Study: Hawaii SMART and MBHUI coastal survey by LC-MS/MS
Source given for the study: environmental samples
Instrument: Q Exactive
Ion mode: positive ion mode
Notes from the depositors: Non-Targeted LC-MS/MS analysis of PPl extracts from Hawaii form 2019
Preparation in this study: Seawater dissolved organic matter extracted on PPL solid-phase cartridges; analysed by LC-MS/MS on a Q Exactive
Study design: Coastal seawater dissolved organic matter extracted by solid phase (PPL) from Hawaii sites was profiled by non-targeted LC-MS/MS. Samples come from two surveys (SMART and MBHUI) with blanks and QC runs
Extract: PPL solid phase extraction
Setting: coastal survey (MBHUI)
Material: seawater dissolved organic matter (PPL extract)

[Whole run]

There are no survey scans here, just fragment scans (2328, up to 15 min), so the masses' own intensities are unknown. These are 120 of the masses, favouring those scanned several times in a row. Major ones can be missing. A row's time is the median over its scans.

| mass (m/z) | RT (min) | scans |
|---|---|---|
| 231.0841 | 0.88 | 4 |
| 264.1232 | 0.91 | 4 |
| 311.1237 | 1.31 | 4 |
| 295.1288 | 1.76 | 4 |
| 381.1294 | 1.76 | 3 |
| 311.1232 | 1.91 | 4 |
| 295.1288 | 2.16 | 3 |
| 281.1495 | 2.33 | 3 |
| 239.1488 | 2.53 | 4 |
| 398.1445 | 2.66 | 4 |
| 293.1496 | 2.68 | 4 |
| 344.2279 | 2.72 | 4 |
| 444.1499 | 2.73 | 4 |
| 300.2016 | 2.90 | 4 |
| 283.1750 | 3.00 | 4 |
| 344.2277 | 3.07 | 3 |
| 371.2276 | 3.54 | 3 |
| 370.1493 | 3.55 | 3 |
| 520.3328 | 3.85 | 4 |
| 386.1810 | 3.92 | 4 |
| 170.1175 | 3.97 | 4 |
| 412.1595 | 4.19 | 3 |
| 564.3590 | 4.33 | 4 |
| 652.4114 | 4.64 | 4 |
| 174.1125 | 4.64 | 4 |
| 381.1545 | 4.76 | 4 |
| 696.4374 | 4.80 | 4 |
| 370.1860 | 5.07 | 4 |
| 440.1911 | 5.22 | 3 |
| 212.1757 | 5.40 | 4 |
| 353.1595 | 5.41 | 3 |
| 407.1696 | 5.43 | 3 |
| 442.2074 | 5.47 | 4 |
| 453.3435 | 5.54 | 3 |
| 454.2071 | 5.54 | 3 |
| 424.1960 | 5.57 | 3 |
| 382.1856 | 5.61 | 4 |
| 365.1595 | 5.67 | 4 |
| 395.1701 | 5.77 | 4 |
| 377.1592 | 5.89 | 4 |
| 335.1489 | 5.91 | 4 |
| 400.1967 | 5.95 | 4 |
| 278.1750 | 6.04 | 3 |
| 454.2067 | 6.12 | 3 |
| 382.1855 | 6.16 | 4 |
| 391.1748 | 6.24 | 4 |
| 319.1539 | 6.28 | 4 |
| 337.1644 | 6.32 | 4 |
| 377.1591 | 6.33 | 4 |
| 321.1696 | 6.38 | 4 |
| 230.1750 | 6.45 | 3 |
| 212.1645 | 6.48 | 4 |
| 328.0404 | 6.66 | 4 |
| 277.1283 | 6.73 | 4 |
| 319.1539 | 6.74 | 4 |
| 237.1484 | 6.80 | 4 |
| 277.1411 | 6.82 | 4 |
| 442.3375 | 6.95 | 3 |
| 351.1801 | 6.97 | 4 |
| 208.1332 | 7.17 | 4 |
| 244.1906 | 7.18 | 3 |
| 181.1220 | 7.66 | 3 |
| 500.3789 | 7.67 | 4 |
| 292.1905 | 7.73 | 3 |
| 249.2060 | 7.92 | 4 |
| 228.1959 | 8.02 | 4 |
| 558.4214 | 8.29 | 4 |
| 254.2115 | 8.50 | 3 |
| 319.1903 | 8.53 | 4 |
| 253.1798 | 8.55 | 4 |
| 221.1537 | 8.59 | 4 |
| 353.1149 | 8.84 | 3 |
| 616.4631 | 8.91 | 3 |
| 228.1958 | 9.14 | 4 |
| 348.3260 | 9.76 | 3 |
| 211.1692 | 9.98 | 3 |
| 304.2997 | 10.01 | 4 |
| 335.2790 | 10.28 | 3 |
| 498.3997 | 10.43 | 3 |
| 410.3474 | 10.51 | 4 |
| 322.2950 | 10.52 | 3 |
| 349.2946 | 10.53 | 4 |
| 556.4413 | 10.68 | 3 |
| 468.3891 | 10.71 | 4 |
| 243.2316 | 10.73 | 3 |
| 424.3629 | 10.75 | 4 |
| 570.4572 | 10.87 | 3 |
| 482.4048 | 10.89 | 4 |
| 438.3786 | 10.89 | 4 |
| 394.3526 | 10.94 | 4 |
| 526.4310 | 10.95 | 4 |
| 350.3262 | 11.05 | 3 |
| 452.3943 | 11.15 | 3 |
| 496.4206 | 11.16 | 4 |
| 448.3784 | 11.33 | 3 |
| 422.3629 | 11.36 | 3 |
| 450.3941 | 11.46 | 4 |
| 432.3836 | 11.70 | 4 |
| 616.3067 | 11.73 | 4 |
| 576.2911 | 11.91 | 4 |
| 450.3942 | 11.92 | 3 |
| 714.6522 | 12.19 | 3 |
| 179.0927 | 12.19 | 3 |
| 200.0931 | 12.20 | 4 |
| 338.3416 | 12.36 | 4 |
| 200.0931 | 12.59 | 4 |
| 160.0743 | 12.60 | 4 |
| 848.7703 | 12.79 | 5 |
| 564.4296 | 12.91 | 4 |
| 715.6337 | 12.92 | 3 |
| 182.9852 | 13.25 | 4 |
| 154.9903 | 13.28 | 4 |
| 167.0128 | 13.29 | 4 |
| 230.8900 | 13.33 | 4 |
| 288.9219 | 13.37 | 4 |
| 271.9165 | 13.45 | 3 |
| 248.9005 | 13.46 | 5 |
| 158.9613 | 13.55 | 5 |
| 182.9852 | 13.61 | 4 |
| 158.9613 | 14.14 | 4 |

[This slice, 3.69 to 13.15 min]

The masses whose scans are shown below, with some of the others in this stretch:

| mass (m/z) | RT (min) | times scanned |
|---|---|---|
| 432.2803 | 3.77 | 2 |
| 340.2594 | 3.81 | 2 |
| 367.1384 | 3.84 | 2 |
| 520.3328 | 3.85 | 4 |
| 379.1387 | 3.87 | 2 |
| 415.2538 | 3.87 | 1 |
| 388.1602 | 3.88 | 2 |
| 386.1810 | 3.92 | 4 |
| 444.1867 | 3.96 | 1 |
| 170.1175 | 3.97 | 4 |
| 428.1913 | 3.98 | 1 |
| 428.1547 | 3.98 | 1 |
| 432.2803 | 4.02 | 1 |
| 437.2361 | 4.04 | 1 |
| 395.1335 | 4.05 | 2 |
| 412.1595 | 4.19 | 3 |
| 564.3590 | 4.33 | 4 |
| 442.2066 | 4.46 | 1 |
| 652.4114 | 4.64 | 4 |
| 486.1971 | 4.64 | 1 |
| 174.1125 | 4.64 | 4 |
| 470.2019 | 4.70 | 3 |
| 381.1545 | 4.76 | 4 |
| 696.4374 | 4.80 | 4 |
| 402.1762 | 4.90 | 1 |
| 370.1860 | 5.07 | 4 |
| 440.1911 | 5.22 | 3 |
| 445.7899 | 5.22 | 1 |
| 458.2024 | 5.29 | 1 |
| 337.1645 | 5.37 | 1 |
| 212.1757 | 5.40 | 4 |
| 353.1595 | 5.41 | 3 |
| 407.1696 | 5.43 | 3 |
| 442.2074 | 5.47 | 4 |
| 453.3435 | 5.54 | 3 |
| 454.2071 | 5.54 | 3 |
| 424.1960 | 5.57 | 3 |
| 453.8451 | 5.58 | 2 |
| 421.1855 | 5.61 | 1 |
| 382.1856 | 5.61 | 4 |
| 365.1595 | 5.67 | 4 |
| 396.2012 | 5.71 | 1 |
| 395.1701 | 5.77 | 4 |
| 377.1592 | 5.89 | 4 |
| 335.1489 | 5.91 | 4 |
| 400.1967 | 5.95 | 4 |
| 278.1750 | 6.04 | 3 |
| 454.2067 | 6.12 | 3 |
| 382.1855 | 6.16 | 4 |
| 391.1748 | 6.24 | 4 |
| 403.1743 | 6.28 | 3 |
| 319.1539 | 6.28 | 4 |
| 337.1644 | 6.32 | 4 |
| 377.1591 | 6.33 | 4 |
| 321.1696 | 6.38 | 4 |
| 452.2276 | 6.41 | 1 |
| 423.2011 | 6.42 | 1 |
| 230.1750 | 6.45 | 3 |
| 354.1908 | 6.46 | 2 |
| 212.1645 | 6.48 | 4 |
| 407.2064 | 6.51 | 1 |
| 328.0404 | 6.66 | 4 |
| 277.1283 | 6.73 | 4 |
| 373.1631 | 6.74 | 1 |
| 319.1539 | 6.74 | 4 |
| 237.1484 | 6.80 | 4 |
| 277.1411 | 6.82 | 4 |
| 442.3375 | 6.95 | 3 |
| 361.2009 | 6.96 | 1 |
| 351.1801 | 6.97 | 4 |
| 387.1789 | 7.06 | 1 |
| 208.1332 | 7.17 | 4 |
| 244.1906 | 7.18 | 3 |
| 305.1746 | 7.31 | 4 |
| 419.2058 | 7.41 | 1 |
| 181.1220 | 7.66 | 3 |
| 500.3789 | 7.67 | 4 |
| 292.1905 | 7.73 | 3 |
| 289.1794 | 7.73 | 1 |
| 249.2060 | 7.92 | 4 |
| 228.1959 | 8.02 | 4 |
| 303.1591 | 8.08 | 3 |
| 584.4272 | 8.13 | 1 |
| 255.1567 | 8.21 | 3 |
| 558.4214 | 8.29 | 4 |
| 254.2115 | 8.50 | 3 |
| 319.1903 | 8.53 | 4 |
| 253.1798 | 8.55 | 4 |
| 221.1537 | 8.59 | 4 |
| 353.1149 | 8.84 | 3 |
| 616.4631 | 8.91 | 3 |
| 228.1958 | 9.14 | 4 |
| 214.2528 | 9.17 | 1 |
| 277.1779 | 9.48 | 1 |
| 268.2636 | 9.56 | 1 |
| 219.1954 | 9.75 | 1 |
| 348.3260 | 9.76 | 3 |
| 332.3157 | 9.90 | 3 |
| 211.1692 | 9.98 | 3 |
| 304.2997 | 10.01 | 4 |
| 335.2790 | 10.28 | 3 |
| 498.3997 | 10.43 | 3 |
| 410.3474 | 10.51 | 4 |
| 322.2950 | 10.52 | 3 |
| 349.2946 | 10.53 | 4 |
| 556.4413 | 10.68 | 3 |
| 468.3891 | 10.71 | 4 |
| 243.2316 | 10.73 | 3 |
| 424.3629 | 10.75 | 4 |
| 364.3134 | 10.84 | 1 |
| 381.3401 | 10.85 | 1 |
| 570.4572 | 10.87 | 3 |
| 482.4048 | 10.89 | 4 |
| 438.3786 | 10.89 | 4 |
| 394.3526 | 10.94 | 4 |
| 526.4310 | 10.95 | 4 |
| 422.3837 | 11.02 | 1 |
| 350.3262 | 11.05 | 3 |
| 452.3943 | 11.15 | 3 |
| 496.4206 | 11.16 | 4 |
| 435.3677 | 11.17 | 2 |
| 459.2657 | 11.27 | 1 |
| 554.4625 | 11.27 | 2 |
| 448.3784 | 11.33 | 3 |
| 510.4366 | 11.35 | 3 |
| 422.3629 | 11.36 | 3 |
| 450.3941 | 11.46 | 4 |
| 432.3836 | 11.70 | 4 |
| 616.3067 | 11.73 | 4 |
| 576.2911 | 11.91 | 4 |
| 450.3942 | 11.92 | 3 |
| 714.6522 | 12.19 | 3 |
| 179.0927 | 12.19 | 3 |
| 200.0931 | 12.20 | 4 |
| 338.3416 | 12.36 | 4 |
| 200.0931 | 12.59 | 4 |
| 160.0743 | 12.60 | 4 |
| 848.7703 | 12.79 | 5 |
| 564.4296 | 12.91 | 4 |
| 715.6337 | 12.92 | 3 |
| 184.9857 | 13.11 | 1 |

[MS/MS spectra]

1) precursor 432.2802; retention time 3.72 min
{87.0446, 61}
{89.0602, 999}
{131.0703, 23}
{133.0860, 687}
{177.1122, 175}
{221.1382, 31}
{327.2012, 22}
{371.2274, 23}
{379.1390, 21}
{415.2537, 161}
[M+NH4]+ of C18H38O10, probably Nonaethylene glycol, OCCOCCOCCOCCOCCOCCOCCOCCOCCO. Class: Organooxygen compounds.
Candidates for C18H38O10 [M+NH4]+, with the chance of each:
Nonaethylene glycol, OCCOCCOCCOCCOCCOCCOCCOCCOCCO (0.88)
not listed (0.12)

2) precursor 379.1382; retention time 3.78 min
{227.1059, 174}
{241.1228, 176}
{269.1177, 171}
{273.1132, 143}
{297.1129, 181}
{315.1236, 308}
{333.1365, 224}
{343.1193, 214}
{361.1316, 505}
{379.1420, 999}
Precursor loses 2 H2O to 343.1193, CH2O2 + H2O to 315.1236. Composition C19H23O8+; not identified further.

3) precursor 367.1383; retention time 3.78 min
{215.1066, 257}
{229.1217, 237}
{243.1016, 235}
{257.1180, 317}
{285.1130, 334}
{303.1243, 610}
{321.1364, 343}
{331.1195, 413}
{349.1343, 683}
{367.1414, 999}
Precursor loses 2 H2O to 331.1195, CH2O2 + H2O to 303.1243. Ion C18H23O8+, likely [M+H]+ of C18H22O8; structure open.

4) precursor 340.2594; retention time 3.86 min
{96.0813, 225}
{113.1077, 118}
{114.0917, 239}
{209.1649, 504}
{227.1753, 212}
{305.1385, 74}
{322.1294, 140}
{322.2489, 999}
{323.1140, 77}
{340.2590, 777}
Precursor loses H2O to 322.2489. Composition C18H34N3O3+; not identified further.

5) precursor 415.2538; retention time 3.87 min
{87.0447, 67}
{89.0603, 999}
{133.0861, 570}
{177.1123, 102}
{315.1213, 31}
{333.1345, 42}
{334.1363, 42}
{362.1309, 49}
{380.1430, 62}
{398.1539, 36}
[M+H]+ of C18H38O10, probably Nonaethylene glycol, OCCOCCOCCOCCOCCOCCOCCOCCOCCO.
Candidates for C18H38O10 [M+H]+, with the chance of each:
Nonaethylene glycol, OCCOCCOCCOCCOCCOCCOCCOCCOCCO (0.87)
not listed (0.13)

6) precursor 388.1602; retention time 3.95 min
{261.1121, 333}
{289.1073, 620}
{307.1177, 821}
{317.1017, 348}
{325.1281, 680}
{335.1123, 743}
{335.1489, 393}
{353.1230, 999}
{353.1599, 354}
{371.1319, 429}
Ion C17H26NO9+, likely [M+NH4]+ of C17H22O9; structure open.

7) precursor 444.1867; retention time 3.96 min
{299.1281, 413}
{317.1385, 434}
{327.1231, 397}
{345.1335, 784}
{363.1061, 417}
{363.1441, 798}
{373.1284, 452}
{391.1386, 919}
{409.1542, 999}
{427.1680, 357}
Ion C20H30NO10+, likely [M+NH4]+ of C20H26O10; structure open.

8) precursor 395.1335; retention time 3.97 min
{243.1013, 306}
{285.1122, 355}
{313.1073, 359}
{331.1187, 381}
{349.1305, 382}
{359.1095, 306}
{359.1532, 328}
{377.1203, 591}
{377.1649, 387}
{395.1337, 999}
Precursor loses CH2O2 to 349.1305, CH2O2 + H2O to 331.1187. Ion C19H23O9+, likely [M+H]+ of C19H22O9; structure open.

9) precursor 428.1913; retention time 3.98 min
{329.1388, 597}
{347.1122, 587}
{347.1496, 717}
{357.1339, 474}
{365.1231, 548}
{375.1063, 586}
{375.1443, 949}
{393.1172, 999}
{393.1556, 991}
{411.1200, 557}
Precursor loses H2O + NH3 to 393.1556. Ion C20H30NO9+, likely [M+NH4]+ of C20H26O9; structure open.

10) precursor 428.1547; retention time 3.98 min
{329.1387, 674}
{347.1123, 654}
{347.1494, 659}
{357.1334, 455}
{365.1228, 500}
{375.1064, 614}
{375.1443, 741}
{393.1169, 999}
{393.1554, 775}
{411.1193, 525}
Ion C19H26NO10+, likely [M+NH4]+ of C19H22O10; structure open.

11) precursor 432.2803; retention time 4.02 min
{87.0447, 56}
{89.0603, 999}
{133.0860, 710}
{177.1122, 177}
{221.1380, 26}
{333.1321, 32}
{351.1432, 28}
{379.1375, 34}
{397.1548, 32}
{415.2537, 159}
[M+NH4]+ of C18H38O10, probably Nonaethylene glycol, OCCOCCOCCOCCOCCOCCOCCOCCOCCO.
Candidates for C18H38O10 [M+NH4]+, with the chance of each:
Nonaethylene glycol, OCCOCCOCCOCCOCCOCCOCCOCCOCCO (0.87)
not listed (0.13)

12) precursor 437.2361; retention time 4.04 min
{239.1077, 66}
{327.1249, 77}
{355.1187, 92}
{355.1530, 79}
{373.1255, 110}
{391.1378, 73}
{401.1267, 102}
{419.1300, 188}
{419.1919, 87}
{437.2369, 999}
Elutes with scan 11, and the two masses fit one molecule, C18H38O10, as [M+NH4]+ there and [M+Na]+ here. That would make the ion C18H38NaO10+.

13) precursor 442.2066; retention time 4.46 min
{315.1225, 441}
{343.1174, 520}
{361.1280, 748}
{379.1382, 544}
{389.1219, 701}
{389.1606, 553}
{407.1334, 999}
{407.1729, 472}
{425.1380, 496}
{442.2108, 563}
Ion C21H32NO9+, likely [M+NH4]+ of C21H28O9; structure open.

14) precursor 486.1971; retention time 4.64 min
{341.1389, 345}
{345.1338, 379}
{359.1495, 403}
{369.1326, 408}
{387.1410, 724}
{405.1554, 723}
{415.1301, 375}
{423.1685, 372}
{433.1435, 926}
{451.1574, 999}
Composition C22H32NO11+; not identified further. A better scan would help confirm this.

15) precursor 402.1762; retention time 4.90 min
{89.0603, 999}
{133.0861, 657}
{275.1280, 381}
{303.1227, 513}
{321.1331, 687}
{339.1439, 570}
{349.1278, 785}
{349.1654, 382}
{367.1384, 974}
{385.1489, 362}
Ion C18H28NO9+, likely [M+NH4]+ of C18H24O9; structure open.

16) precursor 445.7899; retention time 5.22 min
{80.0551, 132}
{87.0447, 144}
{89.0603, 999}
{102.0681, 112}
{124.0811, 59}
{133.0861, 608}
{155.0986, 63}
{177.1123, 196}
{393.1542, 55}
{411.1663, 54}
By mass alone: 133.0861 C6H13O3+, 89.0603 C4H9O2+, 87.0447 C4H7O2+. Commonly read as 133.0861 (polyethylene glycol unit), 89.0603 (polyethylene glycol unit), though other structures fit. No confident formula. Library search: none.

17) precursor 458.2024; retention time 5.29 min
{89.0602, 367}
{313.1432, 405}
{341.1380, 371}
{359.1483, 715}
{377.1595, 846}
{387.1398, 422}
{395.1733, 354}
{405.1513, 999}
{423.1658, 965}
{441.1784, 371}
Precursor loses NH3 to 441.1784, H2O + NH3 to 423.1658. Ion C21H32NO10+, likely [M+NH4]+ of C21H28O10; structure open.

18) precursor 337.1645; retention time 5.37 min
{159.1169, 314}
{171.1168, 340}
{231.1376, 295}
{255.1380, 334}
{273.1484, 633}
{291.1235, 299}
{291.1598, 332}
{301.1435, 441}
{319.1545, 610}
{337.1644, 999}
Precursor loses H2O to 319.1545, 2 H2O to 301.1435, CH2O2 to 291.1598, CH2O2 + H2O to 273.1484. Ion C18H25O6+, likely [M+H]+ of C18H24O6; structure open.

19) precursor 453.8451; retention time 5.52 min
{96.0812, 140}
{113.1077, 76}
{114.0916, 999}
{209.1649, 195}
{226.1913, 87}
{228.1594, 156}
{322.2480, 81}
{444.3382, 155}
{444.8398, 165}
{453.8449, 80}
By mass alone: 114.0916 C6H12NO+, 113.1077 C6H13N2+, 96.0812 C6H10N+. No confident formula. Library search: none.

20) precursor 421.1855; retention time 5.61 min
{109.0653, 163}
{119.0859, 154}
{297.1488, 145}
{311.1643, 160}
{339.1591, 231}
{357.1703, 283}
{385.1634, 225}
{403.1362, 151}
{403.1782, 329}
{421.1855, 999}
Precursor loses CH2O2 + H2O to 357.1703. Ion C22H29O8+, likely [M+H]+ of C22H28O8; structure open.

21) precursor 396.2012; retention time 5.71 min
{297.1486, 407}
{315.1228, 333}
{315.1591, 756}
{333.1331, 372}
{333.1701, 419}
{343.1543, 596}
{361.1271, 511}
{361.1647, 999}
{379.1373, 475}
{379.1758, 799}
Precursor loses NH3 to 379.1758, H2O + NH3 to 361.1647. Ion C20H30NO7+, likely [M+NH4]+ of C20H26O7; structure open.

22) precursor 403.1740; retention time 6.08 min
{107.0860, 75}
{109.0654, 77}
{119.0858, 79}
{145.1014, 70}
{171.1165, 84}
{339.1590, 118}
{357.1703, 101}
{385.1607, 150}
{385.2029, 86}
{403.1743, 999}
Precursor loses CH2O2 to 357.1703, CH2O2 + H2O to 339.1590. Tentative composition C22H27O7+. Another ion of the same compound would help confirm this.

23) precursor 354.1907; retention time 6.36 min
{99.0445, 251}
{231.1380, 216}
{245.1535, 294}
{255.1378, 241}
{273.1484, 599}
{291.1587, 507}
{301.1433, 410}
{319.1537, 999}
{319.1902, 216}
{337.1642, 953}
Precursor loses H2O + NH3 to 319.1537. Ion C18H28NO6+, likely [M+NH4]+ of C18H24O6; structure open.

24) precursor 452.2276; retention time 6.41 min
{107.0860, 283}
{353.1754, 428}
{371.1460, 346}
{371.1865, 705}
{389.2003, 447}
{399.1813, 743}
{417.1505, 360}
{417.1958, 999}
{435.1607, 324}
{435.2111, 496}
Ion C23H34NO8+, likely [M+NH4]+ of C23H30O8; structure open.

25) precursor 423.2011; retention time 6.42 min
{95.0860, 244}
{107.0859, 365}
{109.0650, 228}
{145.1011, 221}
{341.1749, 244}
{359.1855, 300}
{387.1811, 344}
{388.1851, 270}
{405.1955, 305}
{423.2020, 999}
Precursor loses 2 H2O to 387.1811, CH2O2 + H2O to 359.1855. Tentative composition C22H31O8+.

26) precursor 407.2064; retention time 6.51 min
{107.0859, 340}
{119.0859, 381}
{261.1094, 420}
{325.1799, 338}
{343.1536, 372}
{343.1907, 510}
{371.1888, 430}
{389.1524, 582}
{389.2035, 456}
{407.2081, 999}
Precursor loses CH2O2 + H2O to 343.1907. Tentative composition C22H31O7+. This spectrum alone may not be enough to confirm it.

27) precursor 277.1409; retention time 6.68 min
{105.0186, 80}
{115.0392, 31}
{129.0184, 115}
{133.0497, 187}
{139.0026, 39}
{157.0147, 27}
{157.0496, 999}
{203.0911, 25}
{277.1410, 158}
Ion C14H22NaO4+, likely [M+Na]+ of C14H22O4; structure open. Another ion of the same compound would help confirm this.

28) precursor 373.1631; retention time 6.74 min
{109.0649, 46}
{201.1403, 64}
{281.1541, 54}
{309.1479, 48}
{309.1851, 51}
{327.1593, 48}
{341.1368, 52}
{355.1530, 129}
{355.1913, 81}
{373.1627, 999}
Precursor loses H2O to 355.1530, CH2O2 to 327.1593, CH2O2 + H2O to 309.1479. By mass alone: 109.0649 C7H9O+. No confident formula. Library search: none.

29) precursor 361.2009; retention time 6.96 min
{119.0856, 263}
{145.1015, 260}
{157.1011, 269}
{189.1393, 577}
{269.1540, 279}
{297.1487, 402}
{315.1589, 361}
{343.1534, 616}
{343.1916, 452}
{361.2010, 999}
Precursor loses H2O to 343.1916. Composition C21H29O5+; not identified further.

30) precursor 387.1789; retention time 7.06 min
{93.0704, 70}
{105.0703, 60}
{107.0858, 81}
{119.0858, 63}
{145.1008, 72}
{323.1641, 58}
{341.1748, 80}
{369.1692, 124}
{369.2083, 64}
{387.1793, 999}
Precursor loses H2O to 369.1692, CH2O2 to 341.1748, CH2O2 + H2O to 323.1641. Tentative composition C22H27O6+. Another ion of the same compound would help confirm this.

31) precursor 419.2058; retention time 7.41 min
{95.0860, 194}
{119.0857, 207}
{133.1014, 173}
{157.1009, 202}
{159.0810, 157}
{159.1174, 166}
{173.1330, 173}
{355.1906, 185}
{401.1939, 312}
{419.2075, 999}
Precursor loses CH2O2 + H2O to 355.1906. Tentative composition C23H31O7+.

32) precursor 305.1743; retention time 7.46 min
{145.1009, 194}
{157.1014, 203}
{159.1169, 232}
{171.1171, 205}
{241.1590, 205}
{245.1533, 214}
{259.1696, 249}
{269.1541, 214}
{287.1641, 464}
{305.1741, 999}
Precursor loses H2O to 287.1641, CH2O2 to 259.1696, C2H4O2 to 245.1533, C6H10O4 to 159.1169. Composition C18H25O4+; not identified further.

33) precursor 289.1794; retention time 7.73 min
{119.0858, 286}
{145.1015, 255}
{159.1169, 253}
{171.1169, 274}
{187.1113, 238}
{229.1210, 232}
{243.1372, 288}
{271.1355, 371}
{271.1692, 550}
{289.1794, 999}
Precursor loses H2O to 271.1692. Composition C18H25O3+; not identified further.

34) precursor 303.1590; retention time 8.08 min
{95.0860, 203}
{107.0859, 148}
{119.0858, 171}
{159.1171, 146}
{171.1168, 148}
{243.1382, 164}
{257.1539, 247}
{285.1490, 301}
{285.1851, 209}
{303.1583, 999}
Precursor loses H2O to 285.1490, CH2O2 to 257.1539, C2H4O2 to 243.1382, C5H8O4 to 171.1168. By mass alone: 159.1171 C12H15+, 119.0858 C9H11+, 107.0859 C8H11+, 95.0860 C7H11+. No confident formula. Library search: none.

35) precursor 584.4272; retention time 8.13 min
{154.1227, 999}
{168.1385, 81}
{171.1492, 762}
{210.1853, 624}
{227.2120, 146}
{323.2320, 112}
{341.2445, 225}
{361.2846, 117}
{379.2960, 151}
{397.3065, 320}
Tentative composition C31H58N3O7+.

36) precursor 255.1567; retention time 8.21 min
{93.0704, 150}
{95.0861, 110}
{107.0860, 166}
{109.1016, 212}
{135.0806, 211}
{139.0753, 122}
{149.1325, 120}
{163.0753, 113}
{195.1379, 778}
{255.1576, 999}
Ion C12H24NaO4+, likely [M+Na]+ of C12H24O4; structure open.

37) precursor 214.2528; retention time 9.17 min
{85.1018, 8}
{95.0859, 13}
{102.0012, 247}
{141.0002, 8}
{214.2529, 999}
Tentative composition C14H32N+.

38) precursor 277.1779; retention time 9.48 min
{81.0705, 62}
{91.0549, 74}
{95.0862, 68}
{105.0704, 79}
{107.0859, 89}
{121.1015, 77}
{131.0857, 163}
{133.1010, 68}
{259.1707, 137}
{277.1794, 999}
Tentative composition C17H25O3+.

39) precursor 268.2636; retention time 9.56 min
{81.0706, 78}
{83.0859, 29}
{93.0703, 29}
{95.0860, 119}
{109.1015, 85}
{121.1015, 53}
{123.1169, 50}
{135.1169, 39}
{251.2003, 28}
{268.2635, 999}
Tentative composition C17H34NO+.

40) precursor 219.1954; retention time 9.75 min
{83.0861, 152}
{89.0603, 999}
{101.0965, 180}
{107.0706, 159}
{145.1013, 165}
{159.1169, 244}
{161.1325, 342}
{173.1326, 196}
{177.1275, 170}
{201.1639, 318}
[M+H]+ of C12H26O3; a weak lead is 1-[2-(2-butoxyethoxy)ethoxy]butane, CCCCOCCOCCOCCCC or something close to it.

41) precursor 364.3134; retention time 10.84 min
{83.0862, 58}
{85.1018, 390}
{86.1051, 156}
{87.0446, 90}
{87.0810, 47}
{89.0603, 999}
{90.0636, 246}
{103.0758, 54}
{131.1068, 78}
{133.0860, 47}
[M+H]+ of C20H42O5; a weak lead is 3,6,9,12-Tetraoxatetracosan-1-ol, CCCCCCCCCCCCOCCOCCOCCOCCO or something close to it. What was isolated is the M+1 isotope of that ion.

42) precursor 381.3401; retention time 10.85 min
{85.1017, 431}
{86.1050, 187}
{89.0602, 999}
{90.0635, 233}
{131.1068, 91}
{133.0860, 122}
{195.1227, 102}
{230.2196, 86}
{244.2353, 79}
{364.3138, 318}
Precursor loses NH3 to 364.3138. [M+NH4]+ of C20H42O5; a weak lead is 3,6,9,12-Tetraoxatetracosan-1-ol, CCCCCCCCCCCCOCCOCCOCCOCCO or something close to it. What was isolated is the M+1 isotope of that ion.

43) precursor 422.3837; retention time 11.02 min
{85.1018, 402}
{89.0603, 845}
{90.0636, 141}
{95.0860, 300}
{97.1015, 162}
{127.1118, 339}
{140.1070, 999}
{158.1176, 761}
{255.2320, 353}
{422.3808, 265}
Tentative composition C23H52NO5+.

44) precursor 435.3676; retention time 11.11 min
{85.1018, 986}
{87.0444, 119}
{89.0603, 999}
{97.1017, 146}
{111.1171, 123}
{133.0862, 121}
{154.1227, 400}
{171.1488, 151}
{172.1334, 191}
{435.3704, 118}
Tentative composition C24H51O6+.

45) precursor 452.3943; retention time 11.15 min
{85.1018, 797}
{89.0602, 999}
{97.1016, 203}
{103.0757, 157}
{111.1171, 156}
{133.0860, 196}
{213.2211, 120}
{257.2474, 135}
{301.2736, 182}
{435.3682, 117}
Precursor loses NH3 to 435.3682. [M+NH4]+ of C24H50O6; a weak lead is CCCCCCCCCCCCCCOCCOCCOCCOCCOCCO or something close to it.

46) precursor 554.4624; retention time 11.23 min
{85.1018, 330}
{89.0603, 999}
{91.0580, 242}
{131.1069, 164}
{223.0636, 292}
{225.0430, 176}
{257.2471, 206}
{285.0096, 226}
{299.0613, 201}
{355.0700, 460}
[M+NH4]+ of C29H60O8; a weak lead is CCCCCCCCCCCCOCCOCCOCCOCCOCCOCCOCCOC(C)C or something close to it.

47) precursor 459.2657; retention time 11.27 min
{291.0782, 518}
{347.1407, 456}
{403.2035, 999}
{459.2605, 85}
Precursor loses C4H8 to 403.2035. Tentative composition C27H40O4P+.

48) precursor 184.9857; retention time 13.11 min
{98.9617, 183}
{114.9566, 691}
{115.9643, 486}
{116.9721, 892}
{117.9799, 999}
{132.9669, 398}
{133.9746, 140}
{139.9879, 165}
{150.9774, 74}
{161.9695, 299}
Likely inorganic or metal-containing ion.

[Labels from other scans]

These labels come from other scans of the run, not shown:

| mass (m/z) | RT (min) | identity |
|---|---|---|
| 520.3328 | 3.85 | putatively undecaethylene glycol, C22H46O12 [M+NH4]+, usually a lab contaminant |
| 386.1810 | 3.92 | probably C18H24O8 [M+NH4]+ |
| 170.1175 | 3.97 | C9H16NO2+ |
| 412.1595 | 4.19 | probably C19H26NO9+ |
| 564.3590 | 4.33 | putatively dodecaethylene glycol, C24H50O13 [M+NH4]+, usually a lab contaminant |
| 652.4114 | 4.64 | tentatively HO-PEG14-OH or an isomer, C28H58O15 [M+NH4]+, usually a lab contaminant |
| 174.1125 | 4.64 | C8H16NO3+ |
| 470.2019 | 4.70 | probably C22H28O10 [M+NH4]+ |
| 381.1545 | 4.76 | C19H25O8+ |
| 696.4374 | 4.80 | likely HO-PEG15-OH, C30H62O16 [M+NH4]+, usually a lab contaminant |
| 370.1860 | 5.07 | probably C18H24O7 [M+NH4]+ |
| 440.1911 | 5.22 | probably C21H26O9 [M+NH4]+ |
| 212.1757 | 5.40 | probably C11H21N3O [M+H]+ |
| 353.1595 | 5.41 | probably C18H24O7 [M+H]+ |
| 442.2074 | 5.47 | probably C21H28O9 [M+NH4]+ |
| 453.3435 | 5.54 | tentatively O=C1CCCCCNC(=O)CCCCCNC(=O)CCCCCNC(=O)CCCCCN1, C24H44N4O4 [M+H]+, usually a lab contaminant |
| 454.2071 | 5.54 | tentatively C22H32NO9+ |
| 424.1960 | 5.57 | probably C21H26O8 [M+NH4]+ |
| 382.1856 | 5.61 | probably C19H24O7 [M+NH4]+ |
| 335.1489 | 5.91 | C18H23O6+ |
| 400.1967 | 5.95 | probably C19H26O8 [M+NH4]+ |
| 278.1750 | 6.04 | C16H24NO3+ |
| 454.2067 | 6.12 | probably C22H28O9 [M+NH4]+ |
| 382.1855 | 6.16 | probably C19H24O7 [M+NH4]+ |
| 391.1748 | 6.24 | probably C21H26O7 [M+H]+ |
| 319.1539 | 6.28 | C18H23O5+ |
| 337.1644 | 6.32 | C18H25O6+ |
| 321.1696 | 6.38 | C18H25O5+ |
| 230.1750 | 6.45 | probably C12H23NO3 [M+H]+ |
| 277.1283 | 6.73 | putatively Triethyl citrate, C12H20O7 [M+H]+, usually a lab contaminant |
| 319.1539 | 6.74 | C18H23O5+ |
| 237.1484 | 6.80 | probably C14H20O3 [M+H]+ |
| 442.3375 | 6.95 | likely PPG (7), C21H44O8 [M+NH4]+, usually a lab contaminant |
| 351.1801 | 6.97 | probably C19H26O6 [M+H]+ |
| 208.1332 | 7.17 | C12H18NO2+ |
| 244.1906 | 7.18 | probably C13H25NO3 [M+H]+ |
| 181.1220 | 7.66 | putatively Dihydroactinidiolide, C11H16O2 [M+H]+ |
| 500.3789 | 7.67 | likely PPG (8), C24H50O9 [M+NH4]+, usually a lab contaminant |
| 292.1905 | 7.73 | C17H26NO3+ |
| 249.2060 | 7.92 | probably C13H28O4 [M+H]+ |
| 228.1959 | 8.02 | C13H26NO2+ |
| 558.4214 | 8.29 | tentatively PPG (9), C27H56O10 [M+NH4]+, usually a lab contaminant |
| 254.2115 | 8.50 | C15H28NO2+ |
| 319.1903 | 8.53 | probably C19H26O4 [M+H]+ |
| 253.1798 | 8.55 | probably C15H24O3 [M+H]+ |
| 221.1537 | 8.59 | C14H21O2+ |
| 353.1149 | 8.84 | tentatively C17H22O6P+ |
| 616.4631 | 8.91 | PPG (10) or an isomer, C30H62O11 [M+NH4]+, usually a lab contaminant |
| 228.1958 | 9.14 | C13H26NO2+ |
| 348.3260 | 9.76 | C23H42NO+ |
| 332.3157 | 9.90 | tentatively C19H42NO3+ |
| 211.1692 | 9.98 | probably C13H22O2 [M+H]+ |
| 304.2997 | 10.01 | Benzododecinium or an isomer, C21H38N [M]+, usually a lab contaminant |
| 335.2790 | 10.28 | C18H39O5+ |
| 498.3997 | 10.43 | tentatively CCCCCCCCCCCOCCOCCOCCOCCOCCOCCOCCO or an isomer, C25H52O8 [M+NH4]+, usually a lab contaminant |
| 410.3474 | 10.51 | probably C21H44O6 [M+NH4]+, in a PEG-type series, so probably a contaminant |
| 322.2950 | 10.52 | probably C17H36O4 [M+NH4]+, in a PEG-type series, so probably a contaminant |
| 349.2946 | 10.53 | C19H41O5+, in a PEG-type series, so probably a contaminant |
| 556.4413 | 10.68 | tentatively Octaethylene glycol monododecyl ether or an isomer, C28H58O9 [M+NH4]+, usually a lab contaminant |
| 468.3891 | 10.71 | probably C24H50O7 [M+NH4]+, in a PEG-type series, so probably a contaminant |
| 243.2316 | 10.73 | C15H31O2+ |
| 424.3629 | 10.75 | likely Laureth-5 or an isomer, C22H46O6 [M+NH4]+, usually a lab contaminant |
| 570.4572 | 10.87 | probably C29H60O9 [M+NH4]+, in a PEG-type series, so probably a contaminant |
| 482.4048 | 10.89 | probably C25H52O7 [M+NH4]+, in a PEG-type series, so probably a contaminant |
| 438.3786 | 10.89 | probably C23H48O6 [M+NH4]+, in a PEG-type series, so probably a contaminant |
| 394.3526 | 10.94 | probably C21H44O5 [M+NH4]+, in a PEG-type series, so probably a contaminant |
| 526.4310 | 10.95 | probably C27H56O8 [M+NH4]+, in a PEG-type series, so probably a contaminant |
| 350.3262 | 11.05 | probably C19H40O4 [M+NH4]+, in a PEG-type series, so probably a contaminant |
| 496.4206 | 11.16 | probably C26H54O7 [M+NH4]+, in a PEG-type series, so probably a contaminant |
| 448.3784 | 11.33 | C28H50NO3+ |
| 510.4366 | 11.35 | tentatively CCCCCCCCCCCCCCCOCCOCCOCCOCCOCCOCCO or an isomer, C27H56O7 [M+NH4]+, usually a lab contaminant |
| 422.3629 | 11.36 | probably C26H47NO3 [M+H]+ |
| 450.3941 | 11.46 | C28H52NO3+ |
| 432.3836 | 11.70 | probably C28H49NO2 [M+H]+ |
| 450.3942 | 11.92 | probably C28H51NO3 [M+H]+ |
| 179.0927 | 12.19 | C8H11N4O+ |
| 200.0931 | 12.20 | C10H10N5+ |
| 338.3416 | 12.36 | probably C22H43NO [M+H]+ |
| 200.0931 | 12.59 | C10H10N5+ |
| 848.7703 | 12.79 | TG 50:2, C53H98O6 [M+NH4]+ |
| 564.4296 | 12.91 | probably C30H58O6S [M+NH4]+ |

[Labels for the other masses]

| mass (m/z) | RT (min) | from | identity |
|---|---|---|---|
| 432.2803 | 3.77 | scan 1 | likely Nonaethylene glycol, C18H38O10 [M+NH4]+, usually a lab contaminant |
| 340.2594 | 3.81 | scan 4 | C18H34N3O3+ |
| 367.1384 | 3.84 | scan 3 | probably C18H22O8 [M+H]+ |
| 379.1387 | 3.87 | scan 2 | C19H23O8+ |
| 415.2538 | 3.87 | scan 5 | likely Nonaethylene glycol, C18H38O10 [M+H]+, usually a lab contaminant |
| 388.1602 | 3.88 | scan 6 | probably C17H22O9 [M+NH4]+ |
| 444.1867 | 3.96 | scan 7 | probably C20H26O10 [M+NH4]+ |
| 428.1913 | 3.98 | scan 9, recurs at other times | probably C20H26O9 [M+NH4]+ (perhaps background, or a peak's tail) |
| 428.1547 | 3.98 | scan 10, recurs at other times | probably C19H22O10 [M+NH4]+ (perhaps background, or a peak's tail) |
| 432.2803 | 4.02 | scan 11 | likely Nonaethylene glycol, C18H38O10 [M+NH4]+, usually a lab contaminant |
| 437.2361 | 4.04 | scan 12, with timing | probably [M+Na]+ of the molecule that gives 432.2803 (likely Nonaethylene glycol), usually a lab contaminant |
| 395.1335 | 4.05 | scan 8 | probably C19H22O9 [M+H]+ |
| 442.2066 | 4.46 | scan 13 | probably C21H28O9 [M+NH4]+ |
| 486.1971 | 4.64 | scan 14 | probably C22H32NO11+ |
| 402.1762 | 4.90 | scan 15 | probably C18H24O9 [M+NH4]+ |
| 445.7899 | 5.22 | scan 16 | unassigned |
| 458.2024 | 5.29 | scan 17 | probably C21H28O10 [M+NH4]+ |
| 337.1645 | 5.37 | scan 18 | probably C18H24O6 [M+H]+ |
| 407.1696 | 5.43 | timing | probably [M+H-H2O]+ of the molecule that gives 442.2074 (C21H28O9) |
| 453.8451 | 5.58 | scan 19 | unassigned |
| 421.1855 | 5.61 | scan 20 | probably C22H28O8 [M+H]+ |
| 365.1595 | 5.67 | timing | probably [M+H]+ of the molecule that gives 382.1856 (C19H24O7) |
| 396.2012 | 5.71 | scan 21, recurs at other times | probably C20H26O7 [M+NH4]+ (perhaps background, or a peak's tail) |
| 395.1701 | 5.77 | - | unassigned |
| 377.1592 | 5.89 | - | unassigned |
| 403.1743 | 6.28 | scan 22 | tentatively C22H27O7+ |
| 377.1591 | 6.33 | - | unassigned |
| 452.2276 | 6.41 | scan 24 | probably C23H30O8 [M+NH4]+ |
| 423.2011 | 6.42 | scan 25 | tentatively C22H31O8+ |
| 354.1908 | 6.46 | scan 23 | probably C18H24O6 [M+NH4]+ |
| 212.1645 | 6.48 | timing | probably [M+H-H2O]+ of the molecule that gives 230.1750 (C12H23NO3) |
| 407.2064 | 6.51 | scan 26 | tentatively C22H31O7+ |
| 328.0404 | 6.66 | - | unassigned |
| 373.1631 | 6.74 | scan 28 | unassigned |
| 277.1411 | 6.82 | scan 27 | probably C14H22O4 [M+Na]+ |
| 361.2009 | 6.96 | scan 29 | C21H29O5+ |
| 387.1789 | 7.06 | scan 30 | tentatively C22H27O6+ |
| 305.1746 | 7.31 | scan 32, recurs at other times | C18H25O4+ (perhaps background, or a peak's tail) |
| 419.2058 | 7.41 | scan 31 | tentatively C23H31O7+ |
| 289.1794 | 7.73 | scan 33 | C18H25O3+ |
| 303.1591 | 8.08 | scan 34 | unassigned |
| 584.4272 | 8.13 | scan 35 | tentatively C31H58N3O7+ |
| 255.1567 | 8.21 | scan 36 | probably C12H24O4 [M+Na]+ |
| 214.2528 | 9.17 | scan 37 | tentatively C14H32N+ |
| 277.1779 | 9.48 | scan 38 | tentatively C17H25O3+ |
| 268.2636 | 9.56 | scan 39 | tentatively C17H34NO+ |
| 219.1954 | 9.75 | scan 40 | tentatively 1-[2-(2-butoxyethoxy)ethoxy]butane or an isomer, C12H26O3 [M+H]+, usually a lab contaminant |
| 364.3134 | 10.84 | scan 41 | perhaps an isotope peak of C20H43O5+ |
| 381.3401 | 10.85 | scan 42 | perhaps an isotope peak of C20H46NO5+ |
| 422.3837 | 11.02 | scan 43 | tentatively C23H52NO5+ |
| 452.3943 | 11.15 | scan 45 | tentatively CCCCCCCCCCCCCCOCCOCCOCCOCCOCCO or an isomer, C24H50O6 [M+NH4]+, usually a lab contaminant |
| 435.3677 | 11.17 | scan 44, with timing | probably [M+H]+ of the molecule that gives 452.3943 (tentatively CCCCCCCCCCCCCCOCCOCCOCCOCCOCCO or an isomer), usually a lab contaminant |
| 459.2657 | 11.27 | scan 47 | tentatively C27H40O4P+ |
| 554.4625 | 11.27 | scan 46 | tentatively CCCCCCCCCCCCOCCOCCOCCOCCOCCOCCOCCOC(C)C or an isomer, C29H60O8 [M+NH4]+, usually a lab contaminant |
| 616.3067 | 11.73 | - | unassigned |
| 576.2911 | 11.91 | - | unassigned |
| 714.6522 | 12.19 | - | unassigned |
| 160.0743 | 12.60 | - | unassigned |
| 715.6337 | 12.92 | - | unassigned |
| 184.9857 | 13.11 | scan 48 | probably an inorganic or metal-containing ion |

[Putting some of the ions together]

- At 4.02 min, 2 masses probably come from one molecule, likely Nonaethylene glycol (C18H38O10), usually a lab contaminant: 432.2803 [M+NH4]+ and 437.2361 [M+Na]+.
- At 5.47 min, 2 masses probably come from one molecule, C21H28O9: 442.2074 [M+NH4]+ and 407.1696 [M+H-H2O]+.
- At 5.61 min, 2 masses probably come from one molecule, C19H24O7: 382.1856 [M+NH4]+ and 365.1595 [M+H]+.
- At 6.45 min, 2 masses probably come from one molecule, C12H23NO3: 230.1750 [M+H]+ and 212.1645 [M+H-H2O]+.
- At 11.15 min, 2 masses probably come from one molecule, tentatively CCCCCCCCCCCCCCOCCOCCOCCOCCOCCO or an isomer (C24H50O6), usually a lab contaminant: 452.3943 [M+NH4]+ and 435.3677 [M+H]+.